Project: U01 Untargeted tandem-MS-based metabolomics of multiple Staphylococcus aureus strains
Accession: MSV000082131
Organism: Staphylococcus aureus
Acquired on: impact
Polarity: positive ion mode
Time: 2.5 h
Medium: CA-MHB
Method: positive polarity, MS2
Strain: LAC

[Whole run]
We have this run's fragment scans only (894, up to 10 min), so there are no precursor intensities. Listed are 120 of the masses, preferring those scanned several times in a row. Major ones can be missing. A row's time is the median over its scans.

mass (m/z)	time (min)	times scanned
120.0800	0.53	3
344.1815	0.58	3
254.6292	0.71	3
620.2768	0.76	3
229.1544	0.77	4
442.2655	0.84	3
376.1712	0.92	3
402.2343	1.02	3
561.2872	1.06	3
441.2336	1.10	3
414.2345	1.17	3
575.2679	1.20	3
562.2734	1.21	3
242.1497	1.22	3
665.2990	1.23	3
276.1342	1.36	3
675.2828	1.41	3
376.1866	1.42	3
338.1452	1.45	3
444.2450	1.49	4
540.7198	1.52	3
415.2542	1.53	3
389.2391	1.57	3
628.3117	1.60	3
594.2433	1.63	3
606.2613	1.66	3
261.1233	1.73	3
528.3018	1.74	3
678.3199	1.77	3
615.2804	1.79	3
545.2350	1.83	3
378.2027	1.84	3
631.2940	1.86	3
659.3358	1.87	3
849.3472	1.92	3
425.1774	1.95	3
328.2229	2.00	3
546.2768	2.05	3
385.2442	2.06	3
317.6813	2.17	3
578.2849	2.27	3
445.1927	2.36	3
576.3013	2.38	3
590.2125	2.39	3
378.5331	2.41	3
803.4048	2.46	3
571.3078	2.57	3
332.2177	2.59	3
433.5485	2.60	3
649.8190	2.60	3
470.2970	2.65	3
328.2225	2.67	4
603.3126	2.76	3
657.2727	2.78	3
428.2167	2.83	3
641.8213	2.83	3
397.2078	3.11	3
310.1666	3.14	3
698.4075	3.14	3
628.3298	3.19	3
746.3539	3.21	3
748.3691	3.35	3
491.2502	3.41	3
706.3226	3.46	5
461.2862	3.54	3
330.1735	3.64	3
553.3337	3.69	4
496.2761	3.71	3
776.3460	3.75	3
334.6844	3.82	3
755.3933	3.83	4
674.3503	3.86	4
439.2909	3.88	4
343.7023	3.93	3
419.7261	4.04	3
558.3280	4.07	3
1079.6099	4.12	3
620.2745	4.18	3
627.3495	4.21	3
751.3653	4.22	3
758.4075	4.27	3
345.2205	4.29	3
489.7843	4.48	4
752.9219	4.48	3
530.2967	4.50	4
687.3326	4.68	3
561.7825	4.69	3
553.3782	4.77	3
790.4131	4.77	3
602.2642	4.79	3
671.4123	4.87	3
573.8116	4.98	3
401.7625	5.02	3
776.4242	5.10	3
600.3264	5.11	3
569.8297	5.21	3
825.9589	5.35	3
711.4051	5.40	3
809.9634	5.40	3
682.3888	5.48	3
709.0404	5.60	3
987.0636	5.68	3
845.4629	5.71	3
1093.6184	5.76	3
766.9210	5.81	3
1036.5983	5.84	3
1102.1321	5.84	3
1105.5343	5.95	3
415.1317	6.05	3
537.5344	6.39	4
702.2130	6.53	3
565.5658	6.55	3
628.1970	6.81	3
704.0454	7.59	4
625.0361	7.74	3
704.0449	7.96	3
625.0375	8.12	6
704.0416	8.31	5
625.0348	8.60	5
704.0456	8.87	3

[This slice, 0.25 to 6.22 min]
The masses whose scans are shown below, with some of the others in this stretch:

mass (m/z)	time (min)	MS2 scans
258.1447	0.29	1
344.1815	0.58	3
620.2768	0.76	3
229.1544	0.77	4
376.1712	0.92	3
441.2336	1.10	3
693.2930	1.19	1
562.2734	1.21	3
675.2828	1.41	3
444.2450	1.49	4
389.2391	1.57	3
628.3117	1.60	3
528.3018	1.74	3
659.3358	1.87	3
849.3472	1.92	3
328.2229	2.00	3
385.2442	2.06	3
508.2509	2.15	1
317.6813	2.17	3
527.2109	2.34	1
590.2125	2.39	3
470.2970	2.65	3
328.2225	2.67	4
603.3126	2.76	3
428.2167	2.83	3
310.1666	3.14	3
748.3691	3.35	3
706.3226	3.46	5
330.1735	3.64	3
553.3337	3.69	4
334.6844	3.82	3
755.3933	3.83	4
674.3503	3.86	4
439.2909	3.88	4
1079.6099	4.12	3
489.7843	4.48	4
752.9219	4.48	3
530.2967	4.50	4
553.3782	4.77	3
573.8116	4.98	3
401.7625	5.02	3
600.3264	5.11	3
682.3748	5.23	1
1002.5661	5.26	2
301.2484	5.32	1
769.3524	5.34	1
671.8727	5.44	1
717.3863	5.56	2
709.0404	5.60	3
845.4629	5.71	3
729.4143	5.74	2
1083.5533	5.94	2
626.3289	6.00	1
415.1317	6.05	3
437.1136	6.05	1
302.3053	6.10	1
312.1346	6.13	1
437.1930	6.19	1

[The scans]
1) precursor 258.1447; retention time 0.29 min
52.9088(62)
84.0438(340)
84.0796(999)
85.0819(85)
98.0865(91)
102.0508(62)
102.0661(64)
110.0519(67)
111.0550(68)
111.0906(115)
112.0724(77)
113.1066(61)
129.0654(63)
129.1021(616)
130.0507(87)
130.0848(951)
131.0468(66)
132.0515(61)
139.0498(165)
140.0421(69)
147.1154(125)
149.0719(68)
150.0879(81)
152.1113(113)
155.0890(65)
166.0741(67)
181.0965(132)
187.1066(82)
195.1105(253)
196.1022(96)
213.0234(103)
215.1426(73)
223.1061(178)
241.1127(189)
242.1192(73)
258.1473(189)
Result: Ion formula C11H20N3O4+; adduct and structure open. (p = 0.98).
Annotated peaks: 84.0438: C4H6NO+ | 84.0796: C5H10N+ | 102.0661: C3H8N3O+ | 111.0550: C5H7N2O+ | 111.0906: C6H11N2+ | 113.1066: C6H13N2+ | 129.0654: C5H9N2O2+ | 129.1021: C6H13N2O+ | 130.0848: C6H12NO2+ | 139.0498: C6H7N2O2+ | 181.0965: C9H13N2O2+ (C2H7NO2 lost) | 187.1066: C8H15N2O3+ (C3H5NO lost) | 195.1105: C10H15N2O2+ (CH5NO2 lost) | 223.1061: C11H15N2O3+ (H2O + NH3 lost)

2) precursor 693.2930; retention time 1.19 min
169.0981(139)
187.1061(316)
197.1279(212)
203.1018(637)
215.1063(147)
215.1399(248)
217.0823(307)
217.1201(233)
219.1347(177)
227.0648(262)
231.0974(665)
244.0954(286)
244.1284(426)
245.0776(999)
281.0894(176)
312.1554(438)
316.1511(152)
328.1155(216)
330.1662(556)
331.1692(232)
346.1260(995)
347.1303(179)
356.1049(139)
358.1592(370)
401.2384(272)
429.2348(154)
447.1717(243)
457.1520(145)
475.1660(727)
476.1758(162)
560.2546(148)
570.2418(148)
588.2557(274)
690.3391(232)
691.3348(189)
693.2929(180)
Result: Ion C27H45N6O15+, likely [M+H]+ of C27H44N6O15; structure open. (p = 0.95).
Annotated peaks: 187.1061: C8H15N2O3+ | 197.1279: C10H17N2O2+ | 215.1063: C14H15O2+ | 244.0954: C14H14NO3+ | 244.1284: C10H18N3O4+ | 281.0894: C16H13N2O3+ | 476.1758: C20H30NO12+ | 570.2418: C24H36N5O11+ | 588.2557: C22H42N3O15+ | 693.2929: C27H45N6O15+ precursor

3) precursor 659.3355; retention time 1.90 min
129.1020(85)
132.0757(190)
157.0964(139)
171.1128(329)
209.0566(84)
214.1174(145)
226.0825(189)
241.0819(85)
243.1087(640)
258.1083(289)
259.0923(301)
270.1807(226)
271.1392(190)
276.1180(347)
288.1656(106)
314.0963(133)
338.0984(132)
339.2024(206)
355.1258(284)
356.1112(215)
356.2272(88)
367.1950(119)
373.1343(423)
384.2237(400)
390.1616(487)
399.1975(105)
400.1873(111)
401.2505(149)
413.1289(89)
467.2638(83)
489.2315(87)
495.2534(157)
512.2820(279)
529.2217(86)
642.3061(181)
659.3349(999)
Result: Ion C27H47N8O11+, likely [M+H]+ of C27H46N8O11; structure open. (p = 0.97).
Annotated peaks: 129.1020: C6H13N2O+ | 132.0757: C4H10N3O2+ | 157.0964: C7H13N2O2+ | 171.1128: C8H15N2O2+ | 214.1174: C9H16N3O3+ | 270.1807: C13H24N3O3+ | 288.1656: C11H22N5O4+ | 373.1343: C14H21N4O8+ | 413.1289: C16H21N4O9+ | 529.2217: C21H33N6O10+ | 642.3061: C27H44N7O11+ (NH3 lost) | 659.3349: C27H47N8O11+ precursor

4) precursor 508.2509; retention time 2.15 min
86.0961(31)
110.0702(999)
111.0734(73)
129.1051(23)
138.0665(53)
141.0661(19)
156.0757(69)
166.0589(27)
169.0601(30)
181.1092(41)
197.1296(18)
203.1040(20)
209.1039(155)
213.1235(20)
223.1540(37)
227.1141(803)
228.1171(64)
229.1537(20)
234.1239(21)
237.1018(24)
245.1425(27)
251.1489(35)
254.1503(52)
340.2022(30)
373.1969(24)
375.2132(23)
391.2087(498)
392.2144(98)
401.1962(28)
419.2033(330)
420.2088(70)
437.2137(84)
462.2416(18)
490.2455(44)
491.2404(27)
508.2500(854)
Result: Ion C22H34N7O7+, likely [M+H]+ of C22H33N7O7; structure open. (p = 0.91).
Annotated peaks: 110.0702: C5H8N3+ | 138.0665: C6H8N3O+ | 156.0757: C6H10N3O2+ | 391.2087: C18H27N6O4+ | 419.2033: C19H27N6O5+ (C3H7NO2 lost) | 437.2137: C19H29N6O6+ (C3H5NO lost) | 508.2500: C22H34N7O7+ precursor
Chance of each structure for C22H33N7O7 [M+H]+: CCC(C)C(NC(=O)CNC(=O)C1CCC(=O)N1)C(=O)NC(Cc1cnc[nH]1)C(=O)NC(C)C(=O)O (in silico), p=21% | not listed, p=79%

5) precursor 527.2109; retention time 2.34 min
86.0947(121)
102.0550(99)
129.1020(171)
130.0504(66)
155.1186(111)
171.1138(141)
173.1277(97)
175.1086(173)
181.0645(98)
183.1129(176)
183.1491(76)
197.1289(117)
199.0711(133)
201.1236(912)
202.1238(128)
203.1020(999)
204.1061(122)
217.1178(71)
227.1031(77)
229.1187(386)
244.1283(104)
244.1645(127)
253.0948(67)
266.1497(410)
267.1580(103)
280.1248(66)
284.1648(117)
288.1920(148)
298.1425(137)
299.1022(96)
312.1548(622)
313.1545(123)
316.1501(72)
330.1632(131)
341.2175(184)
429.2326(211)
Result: Ion C19H36N4O11P+, likely [M+H]+ of C19H35N4O11P; structure open. (p = 0.98).
Annotated peaks: 86.0947: C5H12N+ | 102.0550: C4H8NO2+ | 129.1020: C6H13N2O+ | 130.0504: C5H8NO3+ | 173.1277: C8H17N2O2+ | 181.0645: C13H9O+ | 183.1491: C10H19N2O+ | 203.1020: C8H15N2O4+ | 217.1178: C9H17N2O4+ | 244.1645: C11H22N3O3+ | 284.1648: C18H22NO2+ | 429.2326: C19H33N4O7+ (H3PO4 lost)

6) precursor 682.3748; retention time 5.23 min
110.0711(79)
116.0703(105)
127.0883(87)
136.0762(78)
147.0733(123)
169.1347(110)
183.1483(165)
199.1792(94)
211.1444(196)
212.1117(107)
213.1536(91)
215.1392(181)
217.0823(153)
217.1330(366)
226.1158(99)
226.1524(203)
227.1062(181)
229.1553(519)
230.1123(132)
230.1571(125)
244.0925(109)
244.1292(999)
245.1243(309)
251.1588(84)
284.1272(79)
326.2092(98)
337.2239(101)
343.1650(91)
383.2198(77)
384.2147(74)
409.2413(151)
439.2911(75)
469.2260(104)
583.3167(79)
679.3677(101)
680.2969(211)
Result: Small ions: 136.0762 C8H10NO+, 116.0703 C5H10NO2+.

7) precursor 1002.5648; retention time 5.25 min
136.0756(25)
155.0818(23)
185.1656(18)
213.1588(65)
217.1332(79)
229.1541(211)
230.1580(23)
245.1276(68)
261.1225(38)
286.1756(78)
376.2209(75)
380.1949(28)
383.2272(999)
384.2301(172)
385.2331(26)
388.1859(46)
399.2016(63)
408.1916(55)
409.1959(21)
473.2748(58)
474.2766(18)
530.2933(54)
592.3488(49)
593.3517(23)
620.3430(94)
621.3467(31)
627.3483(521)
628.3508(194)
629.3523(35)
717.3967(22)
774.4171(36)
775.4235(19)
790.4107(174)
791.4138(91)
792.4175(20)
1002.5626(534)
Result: Ion C52H76N9O11+, likely [M+H]+ of C52H75N9O11; structure open. (p = 0.88).
Annotated peaks: 213.1588: C11H21N2O2+ | 217.1332: C13H17N2O+ | 229.1541: C11H21N2O3+ | 245.1276: C14H17N2O2+ | 1002.5626: C52H76N9O11+ precursor

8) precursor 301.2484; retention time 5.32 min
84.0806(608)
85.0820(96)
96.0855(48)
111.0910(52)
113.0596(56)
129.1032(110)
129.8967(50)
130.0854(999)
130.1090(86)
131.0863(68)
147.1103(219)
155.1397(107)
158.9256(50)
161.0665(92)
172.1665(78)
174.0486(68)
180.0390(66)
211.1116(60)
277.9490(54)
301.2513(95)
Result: Tentatively Lys-C10:0, CCCCCCCCCC(=O)NC(CCCCN)C(=O)O (C16H32N2O3, [M+H]+). A better scan would help confirm this. (p = 0.61).
Annotated peaks: 84.0806: C5H10N+ | 111.0910: C6H11N2+ | 113.0596: C6H9O2+ | 130.0854: C6H12NO2+
Chance of each structure for C16H32N2O3 [M+H]+: Lys-C10:0, CCCCCCCCCC(=O)NC(CCCCN)C(=O)O, p=61% | not listed, p=39%

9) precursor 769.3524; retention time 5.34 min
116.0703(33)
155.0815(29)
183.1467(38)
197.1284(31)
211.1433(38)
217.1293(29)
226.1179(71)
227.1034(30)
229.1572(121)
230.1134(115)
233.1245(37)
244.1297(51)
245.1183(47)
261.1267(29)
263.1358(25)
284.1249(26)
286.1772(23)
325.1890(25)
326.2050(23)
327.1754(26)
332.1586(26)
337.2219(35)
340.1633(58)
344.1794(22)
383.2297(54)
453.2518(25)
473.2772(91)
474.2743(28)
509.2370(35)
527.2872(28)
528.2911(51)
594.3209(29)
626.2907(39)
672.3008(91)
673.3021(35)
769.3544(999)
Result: Ion C39H50N6NaO9+, likely [M+Na]+ of C39H50N6O9; structure open. This ion alone may not settle the call. (p = 0.82).
Annotated peaks: 116.0703: C5H10NO2+ | 229.1572: C16H21O+ | 769.3544: C39H50N6NaO9+ precursor

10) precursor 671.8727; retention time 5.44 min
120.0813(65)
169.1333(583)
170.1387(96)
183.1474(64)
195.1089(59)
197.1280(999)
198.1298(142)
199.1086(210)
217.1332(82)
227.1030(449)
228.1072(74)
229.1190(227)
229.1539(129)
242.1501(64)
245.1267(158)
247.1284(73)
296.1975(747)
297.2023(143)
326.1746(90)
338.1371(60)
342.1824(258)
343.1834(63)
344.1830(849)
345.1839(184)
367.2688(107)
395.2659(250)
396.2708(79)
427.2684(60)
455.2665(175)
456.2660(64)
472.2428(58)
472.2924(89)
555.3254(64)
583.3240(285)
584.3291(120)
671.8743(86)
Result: Small ions: 120.0813 C8H10N+.

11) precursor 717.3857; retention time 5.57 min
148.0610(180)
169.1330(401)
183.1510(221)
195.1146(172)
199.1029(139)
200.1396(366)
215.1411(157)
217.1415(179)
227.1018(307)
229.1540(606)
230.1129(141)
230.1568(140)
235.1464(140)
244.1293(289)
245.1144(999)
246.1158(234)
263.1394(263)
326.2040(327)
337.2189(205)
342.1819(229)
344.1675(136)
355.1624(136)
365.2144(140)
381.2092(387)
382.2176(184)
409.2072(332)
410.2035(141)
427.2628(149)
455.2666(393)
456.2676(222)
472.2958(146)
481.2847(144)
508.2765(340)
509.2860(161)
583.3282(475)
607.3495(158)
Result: Unknown.

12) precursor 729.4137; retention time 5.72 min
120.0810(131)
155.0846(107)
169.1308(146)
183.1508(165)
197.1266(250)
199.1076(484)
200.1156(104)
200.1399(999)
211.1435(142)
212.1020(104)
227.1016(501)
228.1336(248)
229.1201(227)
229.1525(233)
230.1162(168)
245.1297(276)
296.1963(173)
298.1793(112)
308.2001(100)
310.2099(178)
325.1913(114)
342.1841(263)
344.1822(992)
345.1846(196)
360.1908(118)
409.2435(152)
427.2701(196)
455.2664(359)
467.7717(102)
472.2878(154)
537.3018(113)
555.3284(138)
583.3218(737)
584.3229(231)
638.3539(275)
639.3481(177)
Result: Small ions: 155.0846 C12H11+, 120.0810 C8H10N+.

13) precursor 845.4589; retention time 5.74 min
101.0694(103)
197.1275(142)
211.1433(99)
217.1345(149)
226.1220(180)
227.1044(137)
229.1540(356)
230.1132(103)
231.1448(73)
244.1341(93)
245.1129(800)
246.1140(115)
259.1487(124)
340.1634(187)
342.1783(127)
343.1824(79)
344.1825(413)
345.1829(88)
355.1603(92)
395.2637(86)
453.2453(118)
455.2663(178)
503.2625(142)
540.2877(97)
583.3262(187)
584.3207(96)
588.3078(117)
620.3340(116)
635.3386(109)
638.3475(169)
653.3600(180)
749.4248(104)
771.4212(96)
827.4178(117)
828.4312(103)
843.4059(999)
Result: Losses from the precursor: NH3 to 828.4312. Small ions: 101.0694 C4H9N2O+.

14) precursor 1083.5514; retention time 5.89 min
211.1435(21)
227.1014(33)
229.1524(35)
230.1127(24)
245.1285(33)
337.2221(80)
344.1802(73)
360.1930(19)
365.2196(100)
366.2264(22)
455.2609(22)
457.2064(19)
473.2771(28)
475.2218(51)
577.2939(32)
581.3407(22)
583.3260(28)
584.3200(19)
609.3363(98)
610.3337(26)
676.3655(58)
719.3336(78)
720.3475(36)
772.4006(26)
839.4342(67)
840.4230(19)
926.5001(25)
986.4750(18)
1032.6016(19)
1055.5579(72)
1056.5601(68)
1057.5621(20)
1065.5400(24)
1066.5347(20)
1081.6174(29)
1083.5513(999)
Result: Losses from the precursor: H2O to 1065.5400, CO to 1055.5579.

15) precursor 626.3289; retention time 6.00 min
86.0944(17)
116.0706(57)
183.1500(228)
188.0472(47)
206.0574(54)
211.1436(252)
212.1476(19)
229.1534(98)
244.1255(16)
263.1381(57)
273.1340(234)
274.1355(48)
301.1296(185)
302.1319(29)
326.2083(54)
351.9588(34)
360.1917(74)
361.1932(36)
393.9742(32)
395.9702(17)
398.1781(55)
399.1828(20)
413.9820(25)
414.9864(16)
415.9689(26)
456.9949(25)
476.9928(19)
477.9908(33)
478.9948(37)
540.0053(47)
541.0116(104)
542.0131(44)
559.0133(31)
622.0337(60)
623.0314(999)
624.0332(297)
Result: Ion C31H44N7O7+, likely [M+H]+ of C31H43N7O7; structure open. Much of the strong signal is not assigned to this ion.

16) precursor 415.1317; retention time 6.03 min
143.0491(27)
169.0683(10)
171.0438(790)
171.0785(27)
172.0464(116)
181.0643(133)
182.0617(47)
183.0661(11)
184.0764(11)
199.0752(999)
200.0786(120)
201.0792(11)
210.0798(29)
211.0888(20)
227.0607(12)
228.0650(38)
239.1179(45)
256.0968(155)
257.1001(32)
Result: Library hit: nafcillin; C21H22N2O5S; [M+H]+; CCOc1ccc2ccccc2c1C(=O)NC1C(=O)N2C1SC(C)(C)C2C(=O)O.
Annotated peaks: 143.0491: C10H7O+ | 169.0683: C9H13OS+ | 182.0617: C9H12NOS+ | 210.0798: C7H16NO4S+ | 211.0888: C10H15N2OS+ | 239.1179: C15H15N2O+

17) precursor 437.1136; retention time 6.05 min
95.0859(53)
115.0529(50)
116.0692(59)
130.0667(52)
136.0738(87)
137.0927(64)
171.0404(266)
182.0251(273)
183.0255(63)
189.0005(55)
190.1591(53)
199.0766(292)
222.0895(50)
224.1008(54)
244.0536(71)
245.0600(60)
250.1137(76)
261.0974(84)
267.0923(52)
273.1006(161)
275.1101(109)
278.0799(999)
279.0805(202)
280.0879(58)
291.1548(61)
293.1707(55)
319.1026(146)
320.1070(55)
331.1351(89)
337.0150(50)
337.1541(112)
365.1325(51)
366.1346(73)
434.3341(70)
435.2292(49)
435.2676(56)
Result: Appears at about the same time as scan 16, and the two masses fit one molecule, C21H22N2O5S, as [M+H]+ there and [M+Na]+ here. Tentatively nafcillin, CCOc1ccc2ccccc2c1C(O)=NC1C(=O)N2C1SC(C)(C)C2C(=O)O (C21H22N2O5S, [M+Na]+). (p = 0.69).
Annotated peaks: 95.0859: C7H11+ | 115.0529: C9H7+ | 116.0692: C5H10NO2+ | 130.0667: C6H12NS+ | 261.0974: C15H14N2NaO+ | 275.1101: C16H19O2S+ | 319.1026: C17H16N2NaO3+ | 337.1541: C20H21N2O3+ (CHNaO2S lost) | 366.1346: C21H20NO5+ (H2NNaS lost)
Chance of each structure for C21H22N2O5S [M+Na]+: nafcillin, CCOc1ccc2ccccc2c1C(O)=NC1C(=O)N2C1SC(C)(C)C2C(=O)O, p=69% | CCOc1ccc2ccccc2c1NC(=O)C1C(=O)N2C1SC(C)(C)C2C(=O)O, p=7% | not listed, p=24%

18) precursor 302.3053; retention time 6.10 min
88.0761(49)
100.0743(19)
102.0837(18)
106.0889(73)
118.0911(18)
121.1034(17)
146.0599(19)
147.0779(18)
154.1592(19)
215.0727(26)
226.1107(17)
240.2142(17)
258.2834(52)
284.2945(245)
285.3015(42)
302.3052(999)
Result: Ion C18H40NO2+, likely [M+H]+ of C18H39NO2; structure open. A better scan would help confirm this. (p = 0.82).
Annotated peaks: 88.0761: C4H10NO+ | 100.0743: C5H10NO+ | 154.1592: C10H20N+ | 284.2945: C18H38NO+ (H2O lost) | 302.3052: C18H40NO2+ precursor
Chance of each structure: stearic acid, CCCCCCCCCCCCCCCCCC(=O)O as [M+NH4]+, p=14% | 2,2'-(Tetradecylimino)diethanol, CCCCCCCCCCCCCCN(CCO)CCO as [M+H]+, p=6% | not listed, p=80%

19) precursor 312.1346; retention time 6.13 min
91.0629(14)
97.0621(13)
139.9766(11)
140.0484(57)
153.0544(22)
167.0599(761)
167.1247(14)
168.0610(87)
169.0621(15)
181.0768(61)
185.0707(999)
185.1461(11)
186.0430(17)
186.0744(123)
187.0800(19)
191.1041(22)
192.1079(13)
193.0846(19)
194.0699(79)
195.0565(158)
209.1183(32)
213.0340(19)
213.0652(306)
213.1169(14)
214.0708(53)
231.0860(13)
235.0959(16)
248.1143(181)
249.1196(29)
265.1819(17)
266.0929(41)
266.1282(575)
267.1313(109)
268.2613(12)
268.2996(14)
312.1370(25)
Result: Tentatively CC(C)C(NC(=O)c1cc2c(cn1)[nH]c1ccccc12)C(=O)O (C17H17N3O3, [M+H]+). (p = 0.58).
Annotated peaks: 140.0484: C10H6N+ | 167.0599: C11H7N2+ | 185.0707: C11H9N2O+ | 194.0699: C12H8N3+ | 213.0652: C12H9N2O2+ (C5H9NO lost) | 266.1282: C16H16N3O+ (CH2O2 lost)
Chance of each structure for C17H17N3O3 [M+H]+: CC(C)C(NC(=O)c1cc2c(cn1)[nH]c1ccccc12)C(=O)O, p=58% | CC(C)C(NC(=O)c1nccc2c1[nH]c1ccccc12)C(=O)O (in silico), p=5% | not listed, p=37%

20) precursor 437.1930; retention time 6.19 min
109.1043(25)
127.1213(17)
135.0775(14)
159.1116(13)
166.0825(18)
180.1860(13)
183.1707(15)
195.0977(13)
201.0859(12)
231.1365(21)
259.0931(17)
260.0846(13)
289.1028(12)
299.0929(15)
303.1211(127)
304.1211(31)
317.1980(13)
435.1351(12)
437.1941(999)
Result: Ion C24H30NaO6+, likely [M+Na]+ of C24H30O6; structure open. A better scan would help confirm this. (p = 0.91).
Annotated peaks: 135.0775: C7H12NaO+ | 195.0977: C9H16NaO3+ | 201.0859: C11H14NaO2+ | 231.1365: C15H19O2+ | 289.1028: C14H18NaO5+ | 437.1941: C24H30NaO6+ precursor
Chance of each structure for C24H30O6 [M+Na]+: Dimethyldibenzylidene sorbitol, Cc1ccc(C2OC3COC(c4ccc(C)c(C)c4)OC3C(C(O)CO)O2)cc1C, p=21% | CCc1ccc(C2OC3COC(c4ccc(CC)cc4)OC3C(C(O)CO)O2)cc1, p=5% | Cc1ccc(C2OC3COC(c4ccc(C)cc4C)OC3C(C(O)CO)O2)c(C)c1, p=4% | Cc1ccc(C2OCC(C3OC(c4ccc(C)c(C)c4)OC3C(O)CO)O2)cc1C, p=4% | not listed, p=66%

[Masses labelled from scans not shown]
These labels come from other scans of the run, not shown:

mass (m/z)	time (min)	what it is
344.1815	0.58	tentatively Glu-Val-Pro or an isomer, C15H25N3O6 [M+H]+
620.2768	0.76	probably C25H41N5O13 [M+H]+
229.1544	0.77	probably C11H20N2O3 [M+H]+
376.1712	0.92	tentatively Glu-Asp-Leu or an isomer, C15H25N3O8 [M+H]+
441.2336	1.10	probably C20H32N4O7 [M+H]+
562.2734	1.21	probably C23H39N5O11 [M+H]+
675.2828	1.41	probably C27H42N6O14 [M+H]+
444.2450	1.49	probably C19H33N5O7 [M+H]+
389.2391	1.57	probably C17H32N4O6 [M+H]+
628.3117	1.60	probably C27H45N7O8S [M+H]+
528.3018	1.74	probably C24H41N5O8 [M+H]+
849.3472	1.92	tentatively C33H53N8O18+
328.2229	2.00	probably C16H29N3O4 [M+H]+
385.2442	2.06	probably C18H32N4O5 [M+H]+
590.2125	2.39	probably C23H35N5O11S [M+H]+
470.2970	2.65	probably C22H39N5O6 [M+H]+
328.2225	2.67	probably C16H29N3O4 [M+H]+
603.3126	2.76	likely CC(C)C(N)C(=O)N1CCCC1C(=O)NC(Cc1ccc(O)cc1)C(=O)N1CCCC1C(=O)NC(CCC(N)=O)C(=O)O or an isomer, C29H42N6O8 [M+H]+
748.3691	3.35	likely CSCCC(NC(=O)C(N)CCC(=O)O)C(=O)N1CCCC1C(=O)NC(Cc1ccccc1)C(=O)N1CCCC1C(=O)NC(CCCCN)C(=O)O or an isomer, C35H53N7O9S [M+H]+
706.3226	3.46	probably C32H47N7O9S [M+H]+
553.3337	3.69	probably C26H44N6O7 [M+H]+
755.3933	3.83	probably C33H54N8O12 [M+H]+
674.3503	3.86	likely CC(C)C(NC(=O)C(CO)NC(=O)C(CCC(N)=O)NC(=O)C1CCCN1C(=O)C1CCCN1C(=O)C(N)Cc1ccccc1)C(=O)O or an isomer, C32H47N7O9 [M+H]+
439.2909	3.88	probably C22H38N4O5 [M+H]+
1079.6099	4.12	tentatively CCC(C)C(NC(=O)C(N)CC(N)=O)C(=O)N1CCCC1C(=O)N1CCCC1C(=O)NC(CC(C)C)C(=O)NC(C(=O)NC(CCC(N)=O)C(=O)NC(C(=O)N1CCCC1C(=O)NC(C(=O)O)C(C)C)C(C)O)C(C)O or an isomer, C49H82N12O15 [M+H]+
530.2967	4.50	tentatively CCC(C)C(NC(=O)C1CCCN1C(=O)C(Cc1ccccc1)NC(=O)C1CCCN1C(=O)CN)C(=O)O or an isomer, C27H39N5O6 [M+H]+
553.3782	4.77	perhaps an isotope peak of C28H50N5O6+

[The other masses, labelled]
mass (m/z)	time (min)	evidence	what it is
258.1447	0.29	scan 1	C11H20N3O4+
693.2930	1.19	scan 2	probably C27H44N6O15 [M+H]+
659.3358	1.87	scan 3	probably C27H46N8O11 [M+H]+
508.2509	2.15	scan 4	probably C22H33N7O7 [M+H]+
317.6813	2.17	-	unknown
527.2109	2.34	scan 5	probably C19H35N4O11P [M+H]+
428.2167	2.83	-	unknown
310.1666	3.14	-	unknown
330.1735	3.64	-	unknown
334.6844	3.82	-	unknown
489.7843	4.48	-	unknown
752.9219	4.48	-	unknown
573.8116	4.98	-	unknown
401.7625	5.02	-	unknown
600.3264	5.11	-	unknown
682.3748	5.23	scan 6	unknown
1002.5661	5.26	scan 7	probably C52H75N9O11 [M+H]+
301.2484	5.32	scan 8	tentatively Lys-C10:0, C16H32N2O3 [M+H]+
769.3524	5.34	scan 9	probably C39H50N6O9 [M+Na]+
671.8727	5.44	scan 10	unknown
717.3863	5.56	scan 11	unknown
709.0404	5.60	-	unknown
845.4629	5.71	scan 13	unknown
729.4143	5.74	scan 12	unknown
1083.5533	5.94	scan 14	unknown
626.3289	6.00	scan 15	probably C31H43N7O7 [M+H]+ (the spectrum may be mixed)
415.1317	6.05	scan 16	putatively nafcillin, C21H22N2O5S [M+H]+
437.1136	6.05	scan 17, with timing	probably [M+Na]+ of the molecule that gives 415.1317 (putatively nafcillin)
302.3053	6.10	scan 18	probably C18H39NO2 [M+H]+
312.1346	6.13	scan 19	tentatively CC(C)C(NC(=O)c1cc2c(cn1)[nH]c1ccccc12)C(=O)O, C17H17N3O3 [M+H]+
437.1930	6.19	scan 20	probably C24H30O6 [M+Na]+

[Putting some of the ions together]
- At 6.05 min, 2 masses probably come from one molecule, putatively nafcillin (C21H22N2O5S): 415.1317 [M+H]+ and 437.1136 [M+Na]+.